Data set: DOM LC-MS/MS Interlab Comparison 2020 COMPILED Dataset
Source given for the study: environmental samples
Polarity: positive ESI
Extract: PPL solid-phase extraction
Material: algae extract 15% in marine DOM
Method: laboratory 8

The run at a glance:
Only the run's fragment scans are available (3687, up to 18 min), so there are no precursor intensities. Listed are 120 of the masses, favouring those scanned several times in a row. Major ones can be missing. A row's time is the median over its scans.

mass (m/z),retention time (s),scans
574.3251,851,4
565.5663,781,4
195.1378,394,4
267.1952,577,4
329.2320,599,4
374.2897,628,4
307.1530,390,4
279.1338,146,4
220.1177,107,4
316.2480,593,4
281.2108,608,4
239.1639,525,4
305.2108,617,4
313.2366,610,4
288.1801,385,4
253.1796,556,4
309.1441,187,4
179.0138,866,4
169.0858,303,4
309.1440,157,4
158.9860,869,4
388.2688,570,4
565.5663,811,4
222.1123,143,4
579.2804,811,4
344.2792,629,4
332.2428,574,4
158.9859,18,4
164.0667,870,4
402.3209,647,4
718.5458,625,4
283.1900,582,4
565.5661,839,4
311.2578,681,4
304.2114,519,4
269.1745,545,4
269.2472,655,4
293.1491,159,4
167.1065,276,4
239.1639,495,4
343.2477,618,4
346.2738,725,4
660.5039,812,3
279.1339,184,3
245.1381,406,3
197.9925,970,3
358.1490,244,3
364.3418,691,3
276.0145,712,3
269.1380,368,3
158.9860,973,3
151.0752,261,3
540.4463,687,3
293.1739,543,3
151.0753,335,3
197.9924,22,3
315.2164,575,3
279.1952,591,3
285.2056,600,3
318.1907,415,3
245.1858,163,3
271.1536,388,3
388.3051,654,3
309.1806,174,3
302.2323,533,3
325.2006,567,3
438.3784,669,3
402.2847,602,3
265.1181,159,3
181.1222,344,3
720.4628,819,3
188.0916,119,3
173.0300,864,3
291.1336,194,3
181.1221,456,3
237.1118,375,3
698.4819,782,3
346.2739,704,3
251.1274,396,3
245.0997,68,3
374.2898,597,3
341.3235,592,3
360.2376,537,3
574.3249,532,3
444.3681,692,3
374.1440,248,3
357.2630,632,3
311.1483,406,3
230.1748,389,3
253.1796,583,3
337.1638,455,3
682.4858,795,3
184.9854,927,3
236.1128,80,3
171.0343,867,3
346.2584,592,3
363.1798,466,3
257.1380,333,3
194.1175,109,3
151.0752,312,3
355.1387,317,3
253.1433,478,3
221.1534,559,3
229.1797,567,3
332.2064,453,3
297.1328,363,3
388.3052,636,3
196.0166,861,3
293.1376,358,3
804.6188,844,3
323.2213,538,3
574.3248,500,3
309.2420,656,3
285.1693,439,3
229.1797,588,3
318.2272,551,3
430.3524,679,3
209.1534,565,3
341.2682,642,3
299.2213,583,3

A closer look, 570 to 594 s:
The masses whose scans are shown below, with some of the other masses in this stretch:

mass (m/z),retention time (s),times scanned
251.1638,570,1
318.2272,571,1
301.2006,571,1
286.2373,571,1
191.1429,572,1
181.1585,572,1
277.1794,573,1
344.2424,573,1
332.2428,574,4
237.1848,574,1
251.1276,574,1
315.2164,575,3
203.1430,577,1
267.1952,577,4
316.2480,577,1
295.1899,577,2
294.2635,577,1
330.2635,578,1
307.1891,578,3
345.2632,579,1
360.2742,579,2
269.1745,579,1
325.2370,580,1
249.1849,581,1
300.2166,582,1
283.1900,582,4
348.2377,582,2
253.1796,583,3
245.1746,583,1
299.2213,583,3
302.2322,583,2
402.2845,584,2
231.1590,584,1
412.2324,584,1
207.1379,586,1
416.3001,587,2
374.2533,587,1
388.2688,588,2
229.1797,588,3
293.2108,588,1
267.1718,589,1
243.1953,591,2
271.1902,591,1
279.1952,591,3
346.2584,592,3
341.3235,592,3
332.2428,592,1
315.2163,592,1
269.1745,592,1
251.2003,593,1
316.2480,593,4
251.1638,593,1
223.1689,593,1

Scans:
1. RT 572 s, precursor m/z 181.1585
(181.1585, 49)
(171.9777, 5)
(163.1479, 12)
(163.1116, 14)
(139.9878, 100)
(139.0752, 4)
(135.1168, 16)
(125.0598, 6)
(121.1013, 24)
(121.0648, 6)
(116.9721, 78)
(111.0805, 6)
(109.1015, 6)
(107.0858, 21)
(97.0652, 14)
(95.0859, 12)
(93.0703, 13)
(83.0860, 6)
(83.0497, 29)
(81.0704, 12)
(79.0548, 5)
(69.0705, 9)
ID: Ion formula C12H21O+; adduct and structure open.

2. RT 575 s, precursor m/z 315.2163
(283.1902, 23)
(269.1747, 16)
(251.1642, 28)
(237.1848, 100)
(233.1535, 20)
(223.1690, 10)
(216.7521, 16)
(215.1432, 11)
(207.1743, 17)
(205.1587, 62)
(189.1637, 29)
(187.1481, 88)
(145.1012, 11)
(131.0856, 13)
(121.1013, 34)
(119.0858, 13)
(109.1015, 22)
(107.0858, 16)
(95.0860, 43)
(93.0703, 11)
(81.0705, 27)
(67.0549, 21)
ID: Likely formula C17H30O5 ([M+H]+, ion C17H31O5+). (p = 0.97).
Assigned peaks: 283.1902 C16H27O4+ loss of CH4O; 269.1747 C15H25O4+ loss of C2H6O; 251.1642 C15H23O3+; 237.1848 C15H25O2+ loss of C2H6O3; 233.1535 C15H21O2+; 223.1690 C14H23O2+ loss of C3H8O3; 215.1432 C15H19O+; 207.1743 C14H23O+ loss of C3H8O4; 205.1587 C14H21O+; 189.1637 C14H21+; 187.1481 C14H19+; 145.1012 C11H13+; 131.0856 C10H11+; 121.1013 C9H13+ loss of C8H18O5; 119.0858 C9H11+; 109.1015 C8H13+; 107.0858 C8H11+; 95.0860 C7H11+; 93.0703 C7H9+; 81.0705 C6H9+; 67.0549 C5H7+

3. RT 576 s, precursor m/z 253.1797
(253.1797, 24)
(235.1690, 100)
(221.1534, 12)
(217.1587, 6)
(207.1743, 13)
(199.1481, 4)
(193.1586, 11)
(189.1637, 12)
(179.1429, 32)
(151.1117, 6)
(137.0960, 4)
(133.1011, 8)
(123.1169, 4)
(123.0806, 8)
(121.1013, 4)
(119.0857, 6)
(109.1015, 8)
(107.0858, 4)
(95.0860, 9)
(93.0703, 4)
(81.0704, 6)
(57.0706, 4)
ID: Level 3: related to the [M+H]+ ion of Valerenic acid, CC(=CC1CCC(C)C2CCC(C)=C12)C(=O)O, with +H2O (+18.0106 Da). Ion formula C15H25O3+. The link is tentative.
Assigned peaks: 253.1797 precursor; 235.1690 C15H23O2+ loss of H2O; 217.1587 C15H21O+ loss of 2 H2O; 207.1743 C14H23O+ loss of CH2O2; 199.1481 C15H19+ loss of 3 H2O; 189.1637 C14H21+ loss of CH2O2 + H2O; 179.1429 C12H19O+ loss of C3H6O2; 151.1117 C10H15O+ loss of C5H10O2; 137.0960 C9H13O+ loss of C6H12O2; 133.1011 C10H13+ loss of C5H12O3; 123.1169 C9H15+ loss of C6H10O3; 123.0806 C8H11O+ loss of C7H14O2; 121.1013 C9H13+ loss of C6H12O3; 119.0857 C9H11+ loss of C6H14O3; 109.1015 C8H13+ loss of C7H12O3; 107.0858 C8H11+ loss of C7H14O3; 95.0860 C7H11+ loss of C8H14O3; 93.0703 C7H9+ loss of C8H16O3; 81.0704 C6H9+ loss of C9H16O3

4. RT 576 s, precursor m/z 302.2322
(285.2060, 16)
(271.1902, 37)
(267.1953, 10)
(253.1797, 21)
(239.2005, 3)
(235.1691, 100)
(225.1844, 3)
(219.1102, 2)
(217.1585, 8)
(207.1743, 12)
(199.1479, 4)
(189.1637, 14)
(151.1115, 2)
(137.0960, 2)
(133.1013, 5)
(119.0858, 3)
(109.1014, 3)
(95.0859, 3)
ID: Ion formula C16H32NO4+; adduct and structure open. (p = 1.00).
Assigned peaks: 285.2060 C16H29O4+ loss of NH3; 271.1902 C15H27O4+ loss of CH5N; 267.1953 C16H27O3+ loss of H2O + NH3; 253.1797 C15H25O3+; 235.1691 C15H23O2+; 217.1585 C15H21O+; 207.1743 C14H23O+; 189.1637 C14H21+; 133.1013 C10H13+

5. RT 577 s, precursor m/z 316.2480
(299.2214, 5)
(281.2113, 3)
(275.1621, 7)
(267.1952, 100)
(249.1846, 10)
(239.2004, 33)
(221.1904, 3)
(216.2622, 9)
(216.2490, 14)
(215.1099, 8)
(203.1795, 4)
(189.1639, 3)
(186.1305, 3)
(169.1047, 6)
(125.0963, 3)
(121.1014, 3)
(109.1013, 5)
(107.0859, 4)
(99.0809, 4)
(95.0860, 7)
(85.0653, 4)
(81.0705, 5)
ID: Likely formula C17H30O4 ([M+NH4]+, ion C17H34NO4+). (p = 0.96).
Assigned peaks: 299.2214 C17H31O4+ loss of NH3; 267.1952 C16H27O3+; 249.1846 C16H25O2+; 239.2004 C15H27O2+ loss of C2H7NO2; 203.1795 C15H23+; 109.1013 C8H13+; 99.0809 C6H11O+; 95.0860 C7H11+; 81.0705 C6H9+

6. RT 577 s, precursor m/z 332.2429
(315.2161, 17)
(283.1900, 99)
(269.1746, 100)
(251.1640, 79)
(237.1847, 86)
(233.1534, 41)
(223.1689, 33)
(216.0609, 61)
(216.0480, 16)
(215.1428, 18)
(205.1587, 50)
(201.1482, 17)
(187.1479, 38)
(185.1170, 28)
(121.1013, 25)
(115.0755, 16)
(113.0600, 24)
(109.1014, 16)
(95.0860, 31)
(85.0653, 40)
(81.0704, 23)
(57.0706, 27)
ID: Appears at about the same time as scan 2, and the two masses fit one molecule, C17H30O5, as [M+H]+ there and [M+NH4]+ here. So this ion is probably C17H34NO5+.
Assigned peaks: 283.1900 C16H27O4+; 269.1746 C15H25O4+; 251.1640 C15H23O3+; 237.1847 C15H25O2+; 233.1534 C15H21O2+; 223.1689 C14H23O2+; 215.1428 C15H19O+; 205.1587 C14H21O+; 201.1482 C11H21O3+ loss of C6H13NO2; 187.1479 C14H19+; 185.1170 C10H17O3+ loss of C7H17NO2; 121.1013 C9H13+; 115.0755 C6H11O2+; 113.0600 C6H9O2+; 109.1014 C8H13+; 95.0860 C7H11+; 85.0653 C5H9O+; 81.0704 C6H9+; 57.0706 C4H9+

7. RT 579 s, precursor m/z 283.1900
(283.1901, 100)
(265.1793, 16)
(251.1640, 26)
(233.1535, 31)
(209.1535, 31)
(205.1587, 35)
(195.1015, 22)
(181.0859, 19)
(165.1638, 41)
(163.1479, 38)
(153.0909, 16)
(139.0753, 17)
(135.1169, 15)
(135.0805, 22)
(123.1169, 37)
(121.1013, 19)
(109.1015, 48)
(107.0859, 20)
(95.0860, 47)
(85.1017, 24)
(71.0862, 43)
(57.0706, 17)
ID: Likely formula C16H26O4 ([M+H]+, ion C16H27O4+). (p = 0.84).
Assigned peaks: 283.1901 precursor; 265.1793 C16H25O3+ loss of H2O; 251.1640 C15H23O3+ loss of CH4O; 233.1535 C15H21O2+; 209.1535 C13H21O2+ loss of C3H6O2; 205.1587 C14H21O+ loss of C2H6O3; 195.1015 C11H15O3+ loss of C5H12O; 181.0859 C10H13O3+ loss of C6H14O; 165.1638 C12H21+ loss of C4H6O4; 163.1479 C12H19+ loss of C4H8O4; 153.0909 C9H13O2+ loss of C7H14O2; 139.0753 C8H11O2+ loss of C8H16O2; 135.1169 C10H15+ loss of C6H12O4; 135.0805 C9H11O+ loss of C7H16O3; 123.1169 C9H15+ loss of C7H12O4; 121.1013 C9H13+ loss of C7H14O4; 109.1015 C8H13+ loss of C8H14O4; 107.0859 C8H11+ loss of C8H16O4; 95.0860 C7H11+ loss of C9H16O4; 85.1017 C6H13+ loss of C10H14O4; 71.0862 C5H11+; 57.0706 C4H9+

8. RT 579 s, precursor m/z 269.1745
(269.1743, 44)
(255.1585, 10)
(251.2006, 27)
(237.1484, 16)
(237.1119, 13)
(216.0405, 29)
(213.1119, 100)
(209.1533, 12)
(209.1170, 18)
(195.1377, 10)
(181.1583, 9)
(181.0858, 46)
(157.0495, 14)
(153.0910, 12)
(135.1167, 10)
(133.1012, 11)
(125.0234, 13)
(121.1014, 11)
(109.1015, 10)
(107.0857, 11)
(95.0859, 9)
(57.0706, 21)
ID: Ion formula C15H25O4+; adduct and structure open. (p = 1.00).
Assigned peaks: 269.1743 precursor; 237.1484 C14H21O3+ loss of CH4O; 213.1119 C11H17O4+ loss of C4H8; 209.1533 C13H21O2+ loss of C2H4O2; 209.1170 C12H17O3+ loss of C3H8O; 195.1377 C12H19O2+ loss of C3H6O2; 181.1583 C12H21O+ loss of C3H4O3; 181.0858 C10H13O3+ loss of C5H12O; 157.0495 C7H9O4+ loss of C8H16; 153.0910 C9H13O2+ loss of C6H12O2; 135.1167 C10H15+ loss of C5H10O4; 133.1012 C10H13+ loss of C5H12O4; 125.0234 C6H5O3+ loss of C9H20O; 121.1014 C9H13+ loss of C6H12O4; 109.1015 C8H13+ loss of C7H12O4; 107.0857 C8H11+ loss of C7H14O4; 95.0859 C7H11+ loss of C8H14O4; 57.0706 C4H9+

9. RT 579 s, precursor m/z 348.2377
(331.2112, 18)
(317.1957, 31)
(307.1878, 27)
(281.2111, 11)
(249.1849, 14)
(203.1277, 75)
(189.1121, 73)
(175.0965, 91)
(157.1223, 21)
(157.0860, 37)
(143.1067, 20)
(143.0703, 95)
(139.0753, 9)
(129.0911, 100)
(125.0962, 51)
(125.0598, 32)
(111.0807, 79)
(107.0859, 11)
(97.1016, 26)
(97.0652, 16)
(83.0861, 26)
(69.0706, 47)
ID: Likely formula C17H30O6 ([M+NH4]+, ion C17H34NO6+). (p = 0.74).
Assigned peaks: 331.2112 C17H31O6+ loss of NH3; 317.1957 C16H29O6+ loss of CH5N; 249.1849 C16H25O2+; 203.1277 C10H19O4+ loss of C7H15NO2; 189.1121 C9H17O4+ loss of C8H17NO2; 175.0965 C8H15O4+ loss of C9H19NO2; 157.1223 C9H17O2+ loss of C8H17NO4; 157.0860 C8H13O3+ loss of C9H21NO3; 143.1067 C8H15O2+; 143.0703 C7H11O3+; 139.0753 C8H11O2+; 129.0911 C7H13O2+; 125.0962 C8H13O+; 125.0598 C7H9O2+; 111.0807 C7H11O+; 107.0859 C8H11+; 97.1016 C7H13+; 97.0652 C6H9O+; 83.0861 C6H11+; 69.0706 C5H9+

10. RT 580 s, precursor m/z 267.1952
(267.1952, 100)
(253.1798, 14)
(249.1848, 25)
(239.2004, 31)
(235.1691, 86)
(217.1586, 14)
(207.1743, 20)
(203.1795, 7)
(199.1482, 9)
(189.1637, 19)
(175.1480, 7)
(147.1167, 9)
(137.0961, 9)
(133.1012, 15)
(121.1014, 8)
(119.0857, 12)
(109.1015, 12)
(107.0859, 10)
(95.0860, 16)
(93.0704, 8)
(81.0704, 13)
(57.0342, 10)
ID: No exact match. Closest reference: Methyl jasmonate, CCC=CCC1C(=O)CCC1CC(=O)OC ([M+H]+ 225.1485), shifted by +42.0470 (+C3H6). Likely C16H26O3, observed as [M+H]+. The scaffold is a hypothesis.
Assigned peaks: 267.1952 precursor; 249.1848 C16H25O2+ loss of H2O; 235.1691 C15H23O2+ loss of CH4O; 217.1586 C15H21O+; 207.1743 C14H23O+ loss of C2H4O2; 203.1795 C15H23+ loss of CH2O2 + H2O; 189.1637 C14H21+ loss of C2H6O3; 175.1480 C13H19+ loss of C3H8O3; 147.1167 C11H15+ loss of C5H12O3; 137.0961 C9H13O+ loss of C7H14O2; 133.1012 C10H13+ loss of C6H14O3; 121.1014 C9H13+ loss of C7H14O3; 119.0857 C9H11+ loss of C7H16O3; 109.1015 C8H13+ loss of C8H14O3; 107.0859 C8H11+ loss of C8H16O3; 95.0860 C7H11+ loss of C9H16O3; 93.0704 C7H9+ loss of C9H18O3; 81.0704 C6H9+ loss of C10H18O3; 57.0342 C3H5O+

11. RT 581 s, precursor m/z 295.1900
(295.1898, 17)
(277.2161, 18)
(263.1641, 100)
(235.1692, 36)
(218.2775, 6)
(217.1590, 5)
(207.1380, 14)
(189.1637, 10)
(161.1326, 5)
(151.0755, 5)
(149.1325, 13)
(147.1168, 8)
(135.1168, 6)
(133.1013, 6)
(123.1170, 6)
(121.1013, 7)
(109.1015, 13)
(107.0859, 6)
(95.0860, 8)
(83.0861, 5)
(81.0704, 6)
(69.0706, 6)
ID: Likely formula C17H26O4 ([M+H]+, ion C17H27O4+). (p = 0.90).
Assigned peaks: 295.1898 precursor; 263.1641 C16H23O3+ loss of CH4O; 235.1692 C15H23O2+ loss of C2H4O2; 217.1590 C15H21O+ loss of C2H6O3; 207.1380 C13H19O2+ loss of C4H8O2; 189.1637 C14H21+ loss of C3H6O4; 161.1326 C12H17+ loss of C5H10O4; 151.0755 C9H11O2+ loss of C8H16O2; 149.1325 C11H17+ loss of C6H10O4; 147.1168 C11H15+ loss of C6H12O4; 135.1168 C10H15+ loss of C7H12O4; 133.1013 C10H13+ loss of C7H14O4; 123.1170 C9H15+ loss of C8H12O4; 121.1013 C9H13+ loss of C8H14O4; 109.1015 C8H13+ loss of C9H14O4; 107.0859 C8H11+ loss of C9H16O4; 95.0860 C7H11+; 83.0861 C6H11+; 81.0704 C6H9+; 69.0706 C5H9+

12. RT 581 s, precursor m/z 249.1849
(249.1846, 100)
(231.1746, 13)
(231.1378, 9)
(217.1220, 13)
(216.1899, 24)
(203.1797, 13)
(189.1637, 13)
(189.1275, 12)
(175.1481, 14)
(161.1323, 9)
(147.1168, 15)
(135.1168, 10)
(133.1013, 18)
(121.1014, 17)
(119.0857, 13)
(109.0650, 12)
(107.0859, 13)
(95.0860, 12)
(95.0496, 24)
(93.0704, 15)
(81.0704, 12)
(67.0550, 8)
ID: Elutes with scan 10, and the two masses fit one molecule, C16H26O3, as [M+H]+ there and [M+H-H2O]+ here. That would make the ion C16H25O2+.
Assigned peaks: 249.1846 precursor; 231.1746 C16H23O+ loss of H2O; 203.1797 C15H23+ loss of CH2O2; 189.1637 C14H21+ loss of C2H4O2; 189.1275 C13H17O+ loss of C3H8O; 175.1481 C13H19+ loss of C3H6O2; 161.1323 C12H17+ loss of C4H8O2; 147.1168 C11H15+ loss of C5H10O2; 135.1168 C10H15+ loss of C6H10O2; 133.1013 C10H13+ loss of C6H12O2; 121.1014 C9H13+ loss of C7H12O2; 119.0857 C9H11+ loss of C7H14O2; 109.0650 C7H9O+ loss of C9H16O; 107.0859 C8H11+ loss of C8H14O2; 95.0860 C7H11+ loss of C9H14O2; 95.0496 C6H7O+ loss of C10H18O; 93.0704 C7H9+ loss of C9H16O2; 81.0704 C6H9+ loss of C10H16O2; 67.0550 C5H7+ loss of C11H18O2

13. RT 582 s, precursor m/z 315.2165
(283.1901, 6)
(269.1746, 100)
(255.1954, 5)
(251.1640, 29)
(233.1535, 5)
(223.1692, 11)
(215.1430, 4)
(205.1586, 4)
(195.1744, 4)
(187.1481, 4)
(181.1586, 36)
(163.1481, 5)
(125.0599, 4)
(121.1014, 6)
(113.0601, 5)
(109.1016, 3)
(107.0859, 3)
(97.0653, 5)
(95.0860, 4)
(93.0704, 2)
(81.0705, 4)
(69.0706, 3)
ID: Likely formula C17H30O5 ([M+H]+, ion C17H31O5+). (p = 0.94).
Assigned peaks: 283.1901 C16H27O4+ loss of CH4O; 269.1746 C15H25O4+ loss of C2H6O; 255.1954 C15H27O3+ loss of C2H4O2; 251.1640 C15H23O3+; 233.1535 C15H21O2+; 223.1692 C14H23O2+ loss of C3H8O3; 195.1744 C13H23O+ loss of C4H8O4; 187.1481 C14H19+; 181.1586 C12H21O+ loss of C5H10O4; 163.1481 C12H19+ loss of C5H12O5; 121.1014 C9H13+ loss of C8H18O5; 113.0601 C6H9O2+; 97.0653 C6H9O+; 95.0860 C7H11+

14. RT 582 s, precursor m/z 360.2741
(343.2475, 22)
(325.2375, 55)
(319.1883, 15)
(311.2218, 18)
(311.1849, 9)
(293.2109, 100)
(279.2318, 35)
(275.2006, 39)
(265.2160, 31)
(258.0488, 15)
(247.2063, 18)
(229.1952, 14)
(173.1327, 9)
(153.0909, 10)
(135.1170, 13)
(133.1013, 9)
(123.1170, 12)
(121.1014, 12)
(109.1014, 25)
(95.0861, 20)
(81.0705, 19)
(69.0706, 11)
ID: Ion formula C19H38NO5+; adduct and structure open. (p = 1.00).
Assigned peaks: 343.2475 C19H35O5+ loss of NH3; 325.2375 C19H33O4+ loss of H2O + NH3; 311.2218 C18H31O4+; 293.2109 C18H29O3+; 279.2318 C18H31O2+; 275.2006 C18H27O2+; 265.2160 C17H29O2+; 247.2063 C17H27O+; 229.1952 C17H25+; 173.1327 C13H17+; 153.0909 C9H13O2+; 135.1170 C10H15+; 133.1013 C10H13+; 123.1170 C9H15+; 121.1014 C9H13+; 109.1014 C8H13+; 95.0861 C7H11+; 81.0705 C6H9+; 69.0706 C5H9+

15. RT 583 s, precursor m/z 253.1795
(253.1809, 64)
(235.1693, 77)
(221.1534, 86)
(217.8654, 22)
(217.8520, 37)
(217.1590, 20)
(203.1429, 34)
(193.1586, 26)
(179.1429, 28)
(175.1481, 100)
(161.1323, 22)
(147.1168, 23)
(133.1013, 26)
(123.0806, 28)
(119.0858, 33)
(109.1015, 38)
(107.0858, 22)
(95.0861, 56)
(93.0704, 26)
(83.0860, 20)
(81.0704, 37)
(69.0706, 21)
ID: Ion formula C15H25O3+; adduct and structure open. (p = 1.00).
Assigned peaks: 253.1809 precursor; 235.1693 C15H23O2+ loss of H2O; 221.1534 C14H21O2+ loss of CH4O; 217.1590 C15H21O+ loss of 2 H2O; 203.1429 C14H19O+; 193.1586 C13H21O+ loss of C2H4O2; 179.1429 C12H19O+ loss of C3H6O2; 175.1481 C13H19+ loss of C2H6O3; 161.1323 C12H17+ loss of C3H8O3; 147.1168 C11H15+ loss of C4H10O3; 133.1013 C10H13+ loss of C5H12O3; 123.0806 C8H11O+ loss of C7H14O2; 119.0858 C9H11+ loss of C6H14O3; 109.1015 C8H13+ loss of C7H12O3; 107.0858 C8H11+ loss of C7H14O3; 95.0861 C7H11+ loss of C8H14O3; 93.0704 C7H9+ loss of C8H16O3; 83.0860 C6H11+ loss of C9H14O3; 81.0704 C6H9+ loss of C9H16O3; 69.0706 C5H9+ loss of C10H16O3

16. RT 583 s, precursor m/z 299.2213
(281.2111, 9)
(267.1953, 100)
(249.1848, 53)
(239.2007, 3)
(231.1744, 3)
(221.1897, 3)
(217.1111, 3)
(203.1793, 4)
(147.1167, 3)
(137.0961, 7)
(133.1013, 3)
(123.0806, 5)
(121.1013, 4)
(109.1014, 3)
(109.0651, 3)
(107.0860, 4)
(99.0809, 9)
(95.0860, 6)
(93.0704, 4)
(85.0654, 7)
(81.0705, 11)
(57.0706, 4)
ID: Likely formula C17H30O4 ([M+H]+, ion C17H31O4+). (p = 0.98).
Assigned peaks: 281.2111 C17H29O3+ loss of H2O; 267.1953 C16H27O3+ loss of CH4O; 249.1848 C16H25O2+; 137.0961 C9H13O+ loss of C8H18O3; 123.0806 C8H11O+ loss of C9H20O3; 107.0860 C8H11+ loss of C9H20O4; 99.0809 C6H11O+; 95.0860 C7H11+; 85.0654 C5H9O+; 81.0705 C6H9+

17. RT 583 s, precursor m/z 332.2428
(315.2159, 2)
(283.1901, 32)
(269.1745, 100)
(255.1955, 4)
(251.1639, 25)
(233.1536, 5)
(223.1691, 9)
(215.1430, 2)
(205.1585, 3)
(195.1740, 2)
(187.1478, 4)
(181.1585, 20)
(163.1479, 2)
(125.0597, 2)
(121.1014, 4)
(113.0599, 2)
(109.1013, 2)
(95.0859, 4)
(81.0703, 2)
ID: Elutes with scan 2, and the two masses fit one molecule, C17H30O5, as [M+H]+ there and [M+NH4]+ here. That would make the ion C17H34NO5+.
Assigned peaks: 283.1901 C16H27O4+; 269.1745 C15H25O4+; 255.1955 C15H27O3+ loss of C2H7NO2; 251.1639 C15H23O3+; 233.1536 C15H21O2+; 223.1691 C14H23O2+; 187.1478 C14H19+; 181.1585 C12H21O+ loss of C5H13NO4; 121.1014 C9H13+

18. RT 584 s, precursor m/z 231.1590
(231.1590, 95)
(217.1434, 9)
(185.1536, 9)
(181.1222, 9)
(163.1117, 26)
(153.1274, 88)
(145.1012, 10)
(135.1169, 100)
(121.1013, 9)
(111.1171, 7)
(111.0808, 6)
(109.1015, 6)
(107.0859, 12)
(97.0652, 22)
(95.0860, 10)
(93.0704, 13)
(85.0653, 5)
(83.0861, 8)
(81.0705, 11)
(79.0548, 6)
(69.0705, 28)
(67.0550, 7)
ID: Ion formula C12H23O4+; adduct and structure open. (p = 1.00).
Assigned peaks: 231.1590 precursor; 217.1434 C11H21O4+ loss of CH2; 185.1536 C11H21O2+ loss of CH2O2; 181.1222 C11H17O2+; 163.1117 C11H15O+; 153.1274 C10H17O+ loss of C2H6O3; 145.1012 C11H13+; 135.1169 C10H15+; 121.1013 C9H13+; 111.1171 C8H15+ loss of C4H8O4; 111.0808 C7H11O+ loss of C5H12O3; 109.1015 C8H13+ loss of C4H10O4; 107.0859 C8H11+; 97.0652 C6H9O+ loss of C6H14O3; 95.0860 C7H11+ loss of C5H12O4; 93.0704 C7H9+; 85.0653 C5H9O+ loss of C7H14O3; 83.0861 C6H11+ loss of C6H12O4; 81.0705 C6H9+ loss of C6H14O4; 79.0548 C6H7+; 69.0705 C5H9+ loss of C7H14O4; 67.0550 C5H7+ loss of C7H16O4

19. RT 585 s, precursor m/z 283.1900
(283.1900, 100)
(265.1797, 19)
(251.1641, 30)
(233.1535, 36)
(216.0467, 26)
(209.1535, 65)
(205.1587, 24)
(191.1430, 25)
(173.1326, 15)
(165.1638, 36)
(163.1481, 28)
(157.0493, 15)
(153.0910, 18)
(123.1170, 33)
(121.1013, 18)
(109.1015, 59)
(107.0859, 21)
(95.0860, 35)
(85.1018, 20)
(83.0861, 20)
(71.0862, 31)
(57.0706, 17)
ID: Tentative composition C16H27O4+. (p = 0.89).
Assigned peaks: 283.1900 precursor; 265.1797 C16H25O3+ loss of H2O; 251.1641 C15H23O3+ loss of CH4O; 233.1535 C15H21O2+; 209.1535 C13H21O2+ loss of C3H6O2; 205.1587 C14H21O+ loss of C2H6O3; 191.1430 C13H19O+ loss of C3H8O3; 173.1326 C13H17+; 165.1638 C12H21+ loss of C4H6O4; 163.1481 C12H19+ loss of C4H8O4; 157.0493 C7H9O4+ loss of C9H18; 153.0910 C9H13O2+ loss of C7H14O2; 123.1170 C9H15+ loss of C7H12O4; 121.1013 C9H13+ loss of C7H14O4; 109.1015 C8H13+ loss of C8H14O4; 107.0859 C8H11+ loss of C8H16O4; 95.0860 C7H11+ loss of C9H16O4; 85.1018 C6H13+ loss of C10H14O4; 83.0861 C6H11+; 71.0862 C5H11+; 57.0706 C4H9+

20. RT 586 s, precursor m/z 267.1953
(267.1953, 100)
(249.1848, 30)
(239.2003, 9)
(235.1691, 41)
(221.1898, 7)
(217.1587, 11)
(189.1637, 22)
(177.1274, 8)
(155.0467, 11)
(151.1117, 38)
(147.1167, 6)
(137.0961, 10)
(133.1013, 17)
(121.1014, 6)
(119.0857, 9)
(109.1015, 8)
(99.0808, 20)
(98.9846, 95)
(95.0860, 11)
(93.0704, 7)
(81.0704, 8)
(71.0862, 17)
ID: Ion formula C16H27O3+; adduct and structure open. (p = 0.99).
Assigned peaks: 267.1953 precursor; 249.1848 C16H25O2+ loss of H2O; 239.2003 C15H27O2+ loss of CO; 235.1691 C15H23O2+ loss of CH4O; 221.1898 C15H25O+ loss of CH2O2; 217.1587 C15H21O+; 189.1637 C14H21+ loss of C2H6O3; 177.1274 C12H17O+ loss of C4H10O2; 151.1117 C10H15O+ loss of C6H12O2; 147.1167 C11H15+ loss of C5H12O3; 137.0961 C9H13O+ loss of C7H14O2; 133.1013 C10H13+ loss of C6H14O3; 121.1014 C9H13+ loss of C7H14O3; 119.0857 C9H11+ loss of C7H16O3; 109.1015 C8H13+ loss of C8H14O3; 99.0808 C6H11O+ loss of C10H16O2; 95.0860 C7H11+ loss of C9H16O3; 93.0704 C7H9+ loss of C9H18O3; 81.0704 C6H9+ loss of C10H18O3; 71.0862 C5H11+ loss of C11H16O3

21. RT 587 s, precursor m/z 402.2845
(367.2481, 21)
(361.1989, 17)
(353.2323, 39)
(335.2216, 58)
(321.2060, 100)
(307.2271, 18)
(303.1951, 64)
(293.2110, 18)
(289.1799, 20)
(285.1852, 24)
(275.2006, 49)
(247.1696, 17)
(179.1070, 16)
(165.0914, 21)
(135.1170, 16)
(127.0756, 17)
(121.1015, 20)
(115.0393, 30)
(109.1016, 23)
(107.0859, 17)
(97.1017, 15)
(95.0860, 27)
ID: Likely formula C21H36O6 ([M+NH4]+, ion C21H40NO6+). (p = 0.96).
Assigned peaks: 367.2481 C21H35O5+ loss of H2O + NH3; 353.2323 C20H33O5+; 335.2216 C20H31O4+; 321.2060 C19H29O4+; 307.2271 C19H31O3+; 303.1951 C19H27O3+; 293.2110 C18H29O3+; 289.1799 C18H25O3+; 285.1852 C19H25O2+; 275.2006 C18H27O2+; 179.1070 C11H15O2+; 165.0914 C10H13O2+; 135.1170 C10H15+; 127.0756 C7H11O2+; 121.1015 C9H13+; 115.0393 C5H7O3+; 109.1016 C8H13+; 107.0859 C8H11+; 97.1017 C7H13+; 95.0860 C7H11+

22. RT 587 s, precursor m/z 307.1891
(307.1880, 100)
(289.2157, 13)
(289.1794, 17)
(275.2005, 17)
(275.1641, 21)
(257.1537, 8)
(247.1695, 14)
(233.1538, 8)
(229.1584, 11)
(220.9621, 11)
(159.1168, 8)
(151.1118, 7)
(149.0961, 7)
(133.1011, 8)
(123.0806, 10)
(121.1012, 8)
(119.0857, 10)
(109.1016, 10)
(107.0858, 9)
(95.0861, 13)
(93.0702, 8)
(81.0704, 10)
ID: Precursor loses H2O to 289.1794, CH4O to 275.1641, C2H4O2 to 247.1695. By mass alone: 159.1168 C12H15+, 151.1118 C10H15O+, 149.0961 C10H13O+, 133.1011 C10H13+, 123.0806 C8H11O+, 121.1012 C9H13+, 119.0857 C9H11+, 109.1016 C8H13+, 107.0858 C8H11+, 95.0861 C7H11+, 93.0702 C7H9+, 81.0704 C6H9+. No confident formula. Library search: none. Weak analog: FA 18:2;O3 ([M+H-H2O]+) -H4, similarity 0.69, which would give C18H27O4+.

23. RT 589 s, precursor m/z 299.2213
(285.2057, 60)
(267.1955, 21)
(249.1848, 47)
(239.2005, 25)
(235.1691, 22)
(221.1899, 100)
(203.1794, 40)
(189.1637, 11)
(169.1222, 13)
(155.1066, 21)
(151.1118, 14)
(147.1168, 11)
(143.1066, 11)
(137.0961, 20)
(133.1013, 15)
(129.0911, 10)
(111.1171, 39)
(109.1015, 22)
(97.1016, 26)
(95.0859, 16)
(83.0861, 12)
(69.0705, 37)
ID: Ion formula C17H31O4+; adduct and structure open. (p = 0.99).
Assigned peaks: 285.2057 C16H29O4+ loss of CH2; 267.1955 C16H27O3+ loss of CH4O; 249.1848 C16H25O2+; 239.2005 C15H27O2+ loss of C2H4O2; 235.1691 C15H23O2+; 221.1899 C15H25O+ loss of C2H6O3; 203.1794 C15H23+; 189.1637 C14H21+; 169.1222 C10H17O2+ loss of C7H14O2; 155.1066 C9H15O2+ loss of C8H16O2; 151.1118 C10H15O+ loss of C7H16O3; 147.1168 C11H15+; 143.1066 C8H15O2+ loss of C9H16O2; 137.0961 C9H13O+ loss of C8H18O3; 133.1013 C10H13+; 129.0911 C7H13O2+ loss of C10H18O2; 111.1171 C8H15+ loss of C9H16O4; 109.1015 C8H13+ loss of C9H18O4; 97.1016 C7H13+; 95.0859 C7H11+; 83.0861 C6H11+; 69.0705 C5H9+

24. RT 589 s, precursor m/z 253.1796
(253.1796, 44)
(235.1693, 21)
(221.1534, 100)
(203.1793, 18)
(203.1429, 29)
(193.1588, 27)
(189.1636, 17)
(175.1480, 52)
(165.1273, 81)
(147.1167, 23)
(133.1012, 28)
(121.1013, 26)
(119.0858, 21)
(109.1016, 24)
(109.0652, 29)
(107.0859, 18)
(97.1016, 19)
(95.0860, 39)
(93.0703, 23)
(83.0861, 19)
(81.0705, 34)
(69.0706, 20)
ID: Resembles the [M+H]+ spectrum of Methyl jasmonate (CCC=CCC1C(=O)CCC1CC(=O)OC, m/z 225.1485); the precursor differs by +C2H4. So [M+H]+ of C15H24O3. Treat the relationship as a lead only.
Assigned peaks: 253.1796 precursor; 235.1693 C15H23O2+ loss of H2O; 221.1534 C14H21O2+ loss of CH4O; 203.1429 C14H19O+; 193.1588 C13H21O+ loss of C2H4O2; 189.1636 C14H21+ loss of CH2O2 + H2O; 175.1480 C13H19+ loss of C2H6O3; 165.1273 C11H17O+ loss of C4H8O2; 147.1167 C11H15+ loss of C4H10O3; 133.1012 C10H13+ loss of C5H12O3; 121.1013 C9H13+ loss of C6H12O3; 119.0858 C9H11+ loss of C6H14O3; 109.1016 C8H13+ loss of C7H12O3; 109.0652 C7H9O+ loss of C8H16O2; 107.0859 C8H11+ loss of C7H14O3; 97.1016 C7H13+ loss of C8H12O3; 95.0860 C7H11+ loss of C8H14O3; 93.0703 C7H9+ loss of C8H16O3; 83.0861 C6H11+ loss of C9H14O3; 81.0705 C6H9+ loss of C9H16O3; 69.0706 C5H9+ loss of C10H16O3

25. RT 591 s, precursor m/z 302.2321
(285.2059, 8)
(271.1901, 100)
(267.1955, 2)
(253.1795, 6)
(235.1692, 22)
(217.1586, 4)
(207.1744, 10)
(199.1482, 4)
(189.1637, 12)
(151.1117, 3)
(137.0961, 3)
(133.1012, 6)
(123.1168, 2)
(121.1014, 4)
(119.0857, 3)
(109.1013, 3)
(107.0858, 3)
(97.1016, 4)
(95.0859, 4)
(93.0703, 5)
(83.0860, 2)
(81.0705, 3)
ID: Ion formula C16H32NO4+; adduct and structure open. (p = 1.00).
Assigned peaks: 285.2059 C16H29O4+ loss of NH3; 271.1901 C15H27O4+ loss of CH5N; 253.1795 C15H25O3+; 235.1692 C15H23O2+; 207.1744 C14H23O+; 189.1637 C14H21+; 133.1012 C10H13+; 93.0703 C7H9+

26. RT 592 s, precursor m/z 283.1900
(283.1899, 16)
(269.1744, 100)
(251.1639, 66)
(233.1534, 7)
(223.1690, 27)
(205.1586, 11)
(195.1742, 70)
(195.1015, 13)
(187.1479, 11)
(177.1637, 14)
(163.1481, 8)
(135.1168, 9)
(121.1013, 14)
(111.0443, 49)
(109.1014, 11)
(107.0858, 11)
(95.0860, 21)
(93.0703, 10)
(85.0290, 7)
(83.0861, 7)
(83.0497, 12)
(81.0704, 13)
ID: Ion formula C16H27O4+; adduct and structure open. (p = 0.99).
Assigned peaks: 283.1899 precursor; 269.1744 C15H25O4+ loss of CH2; 251.1639 C15H23O3+ loss of CH4O; 233.1534 C15H21O2+; 223.1690 C14H23O2+ loss of C2H4O2; 205.1586 C14H21O+ loss of C2H6O3; 195.1742 C13H23O+ loss of C3H4O3; 195.1015 C11H15O3+ loss of C5H12O; 187.1479 C14H19+; 177.1637 C13H21+ loss of C3H6O4; 163.1481 C12H19+ loss of C4H8O4; 135.1168 C10H15+ loss of C6H12O4; 121.1013 C9H13+ loss of C7H14O4; 111.0443 C6H7O2+ loss of C10H20O2; 109.1014 C8H13+ loss of C8H14O4; 107.0858 C8H11+ loss of C8H16O4; 95.0860 C7H11+ loss of C9H16O4; 93.0703 C7H9+ loss of C9H18O4; 85.0290 C4H5O2+ loss of C12H22O2; 83.0861 C6H11+; 83.0497 C5H7O+; 81.0704 C6H9+

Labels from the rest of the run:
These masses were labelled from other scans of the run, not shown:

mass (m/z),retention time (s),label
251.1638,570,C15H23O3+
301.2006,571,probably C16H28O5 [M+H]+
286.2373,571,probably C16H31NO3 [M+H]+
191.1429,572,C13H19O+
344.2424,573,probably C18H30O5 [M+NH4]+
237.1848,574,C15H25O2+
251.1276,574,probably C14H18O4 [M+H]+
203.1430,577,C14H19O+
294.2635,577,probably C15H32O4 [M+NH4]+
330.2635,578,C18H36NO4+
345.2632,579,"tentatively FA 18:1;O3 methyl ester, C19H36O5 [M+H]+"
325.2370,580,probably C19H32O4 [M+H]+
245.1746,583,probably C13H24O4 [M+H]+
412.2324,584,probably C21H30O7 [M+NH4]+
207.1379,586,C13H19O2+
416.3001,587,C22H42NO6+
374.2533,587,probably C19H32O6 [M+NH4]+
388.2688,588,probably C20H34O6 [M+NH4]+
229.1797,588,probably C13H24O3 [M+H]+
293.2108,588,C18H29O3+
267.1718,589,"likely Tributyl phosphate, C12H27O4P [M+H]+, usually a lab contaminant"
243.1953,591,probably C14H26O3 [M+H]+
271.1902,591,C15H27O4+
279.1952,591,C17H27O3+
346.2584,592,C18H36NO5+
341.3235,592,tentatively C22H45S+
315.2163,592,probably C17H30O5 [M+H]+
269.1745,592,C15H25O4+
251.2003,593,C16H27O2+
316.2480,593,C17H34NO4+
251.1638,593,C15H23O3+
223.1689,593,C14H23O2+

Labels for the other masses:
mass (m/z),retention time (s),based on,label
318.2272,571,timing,probably [M+NH4]+ of the molecule that gives 301.2006 (C16H28O5)
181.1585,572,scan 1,probably C12H21O+
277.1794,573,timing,probably [M+H-H2O]+ of the molecule that gives 295.1899 (C17H26O4)
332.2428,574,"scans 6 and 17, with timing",probably [M+NH4]+ of the molecule that gives 315.2164 (C17H30O5)
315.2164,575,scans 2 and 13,probably C17H30O5 [M+H]+
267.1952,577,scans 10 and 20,probably C16H26O3 [M+H]+
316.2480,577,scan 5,probably C17H30O4 [M+NH4]+
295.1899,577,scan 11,probably C17H26O4 [M+H]+
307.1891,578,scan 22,no label
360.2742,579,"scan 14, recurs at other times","C19H38NO5+ (perhaps background, or a peak's tail)"
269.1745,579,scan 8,C15H25O4+
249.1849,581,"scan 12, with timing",probably [M+H-H2O]+ of the molecule that gives 267.1952 (C16H26O3)
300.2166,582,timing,probably [M+NH4]+ of the molecule that gives 283.1900 (C16H26O4)
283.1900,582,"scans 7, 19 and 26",probably C16H26O4 [M+H]+
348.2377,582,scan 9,probably C17H30O6 [M+NH4]+
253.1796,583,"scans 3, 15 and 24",probably C15H24O3 [M+H]+
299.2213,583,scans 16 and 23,probably C17H30O4 [M+H]+
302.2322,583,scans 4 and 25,C16H32NO4+
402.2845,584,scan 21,probably C21H36O6 [M+NH4]+
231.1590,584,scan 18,C12H23O4+
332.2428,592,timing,probably [M+NH4]+ of the molecule that gives 315.2163 (C17H30O5)

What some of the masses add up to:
- At 571 s, 2 masses probably come from one molecule, C16H28O5: 301.2006 [M+H]+ and 318.2272 [M+NH4]+.
- At 575 s, 2 masses probably come from one molecule, C17H30O5: 315.2164 [M+H]+ and 332.2428 [M+NH4]+.
- At 577 s, 2 masses probably come from one molecule, C16H26O3: 267.1952 [M+H]+ and 249.1849 [M+H-H2O]+.
- At 577 s, 2 masses probably come from one molecule, C17H26O4: 295.1899 [M+H]+ and 277.1794 [M+H-H2O]+.
- At 582 s, 2 masses probably come from one molecule, C16H26O4: 283.1900 [M+H]+ and 300.2166 [M+NH4]+.
- At 592 s, 2 masses probably come from one molecule, C17H30O5: 315.2163 [M+H]+ and 332.2428 [M+NH4]+.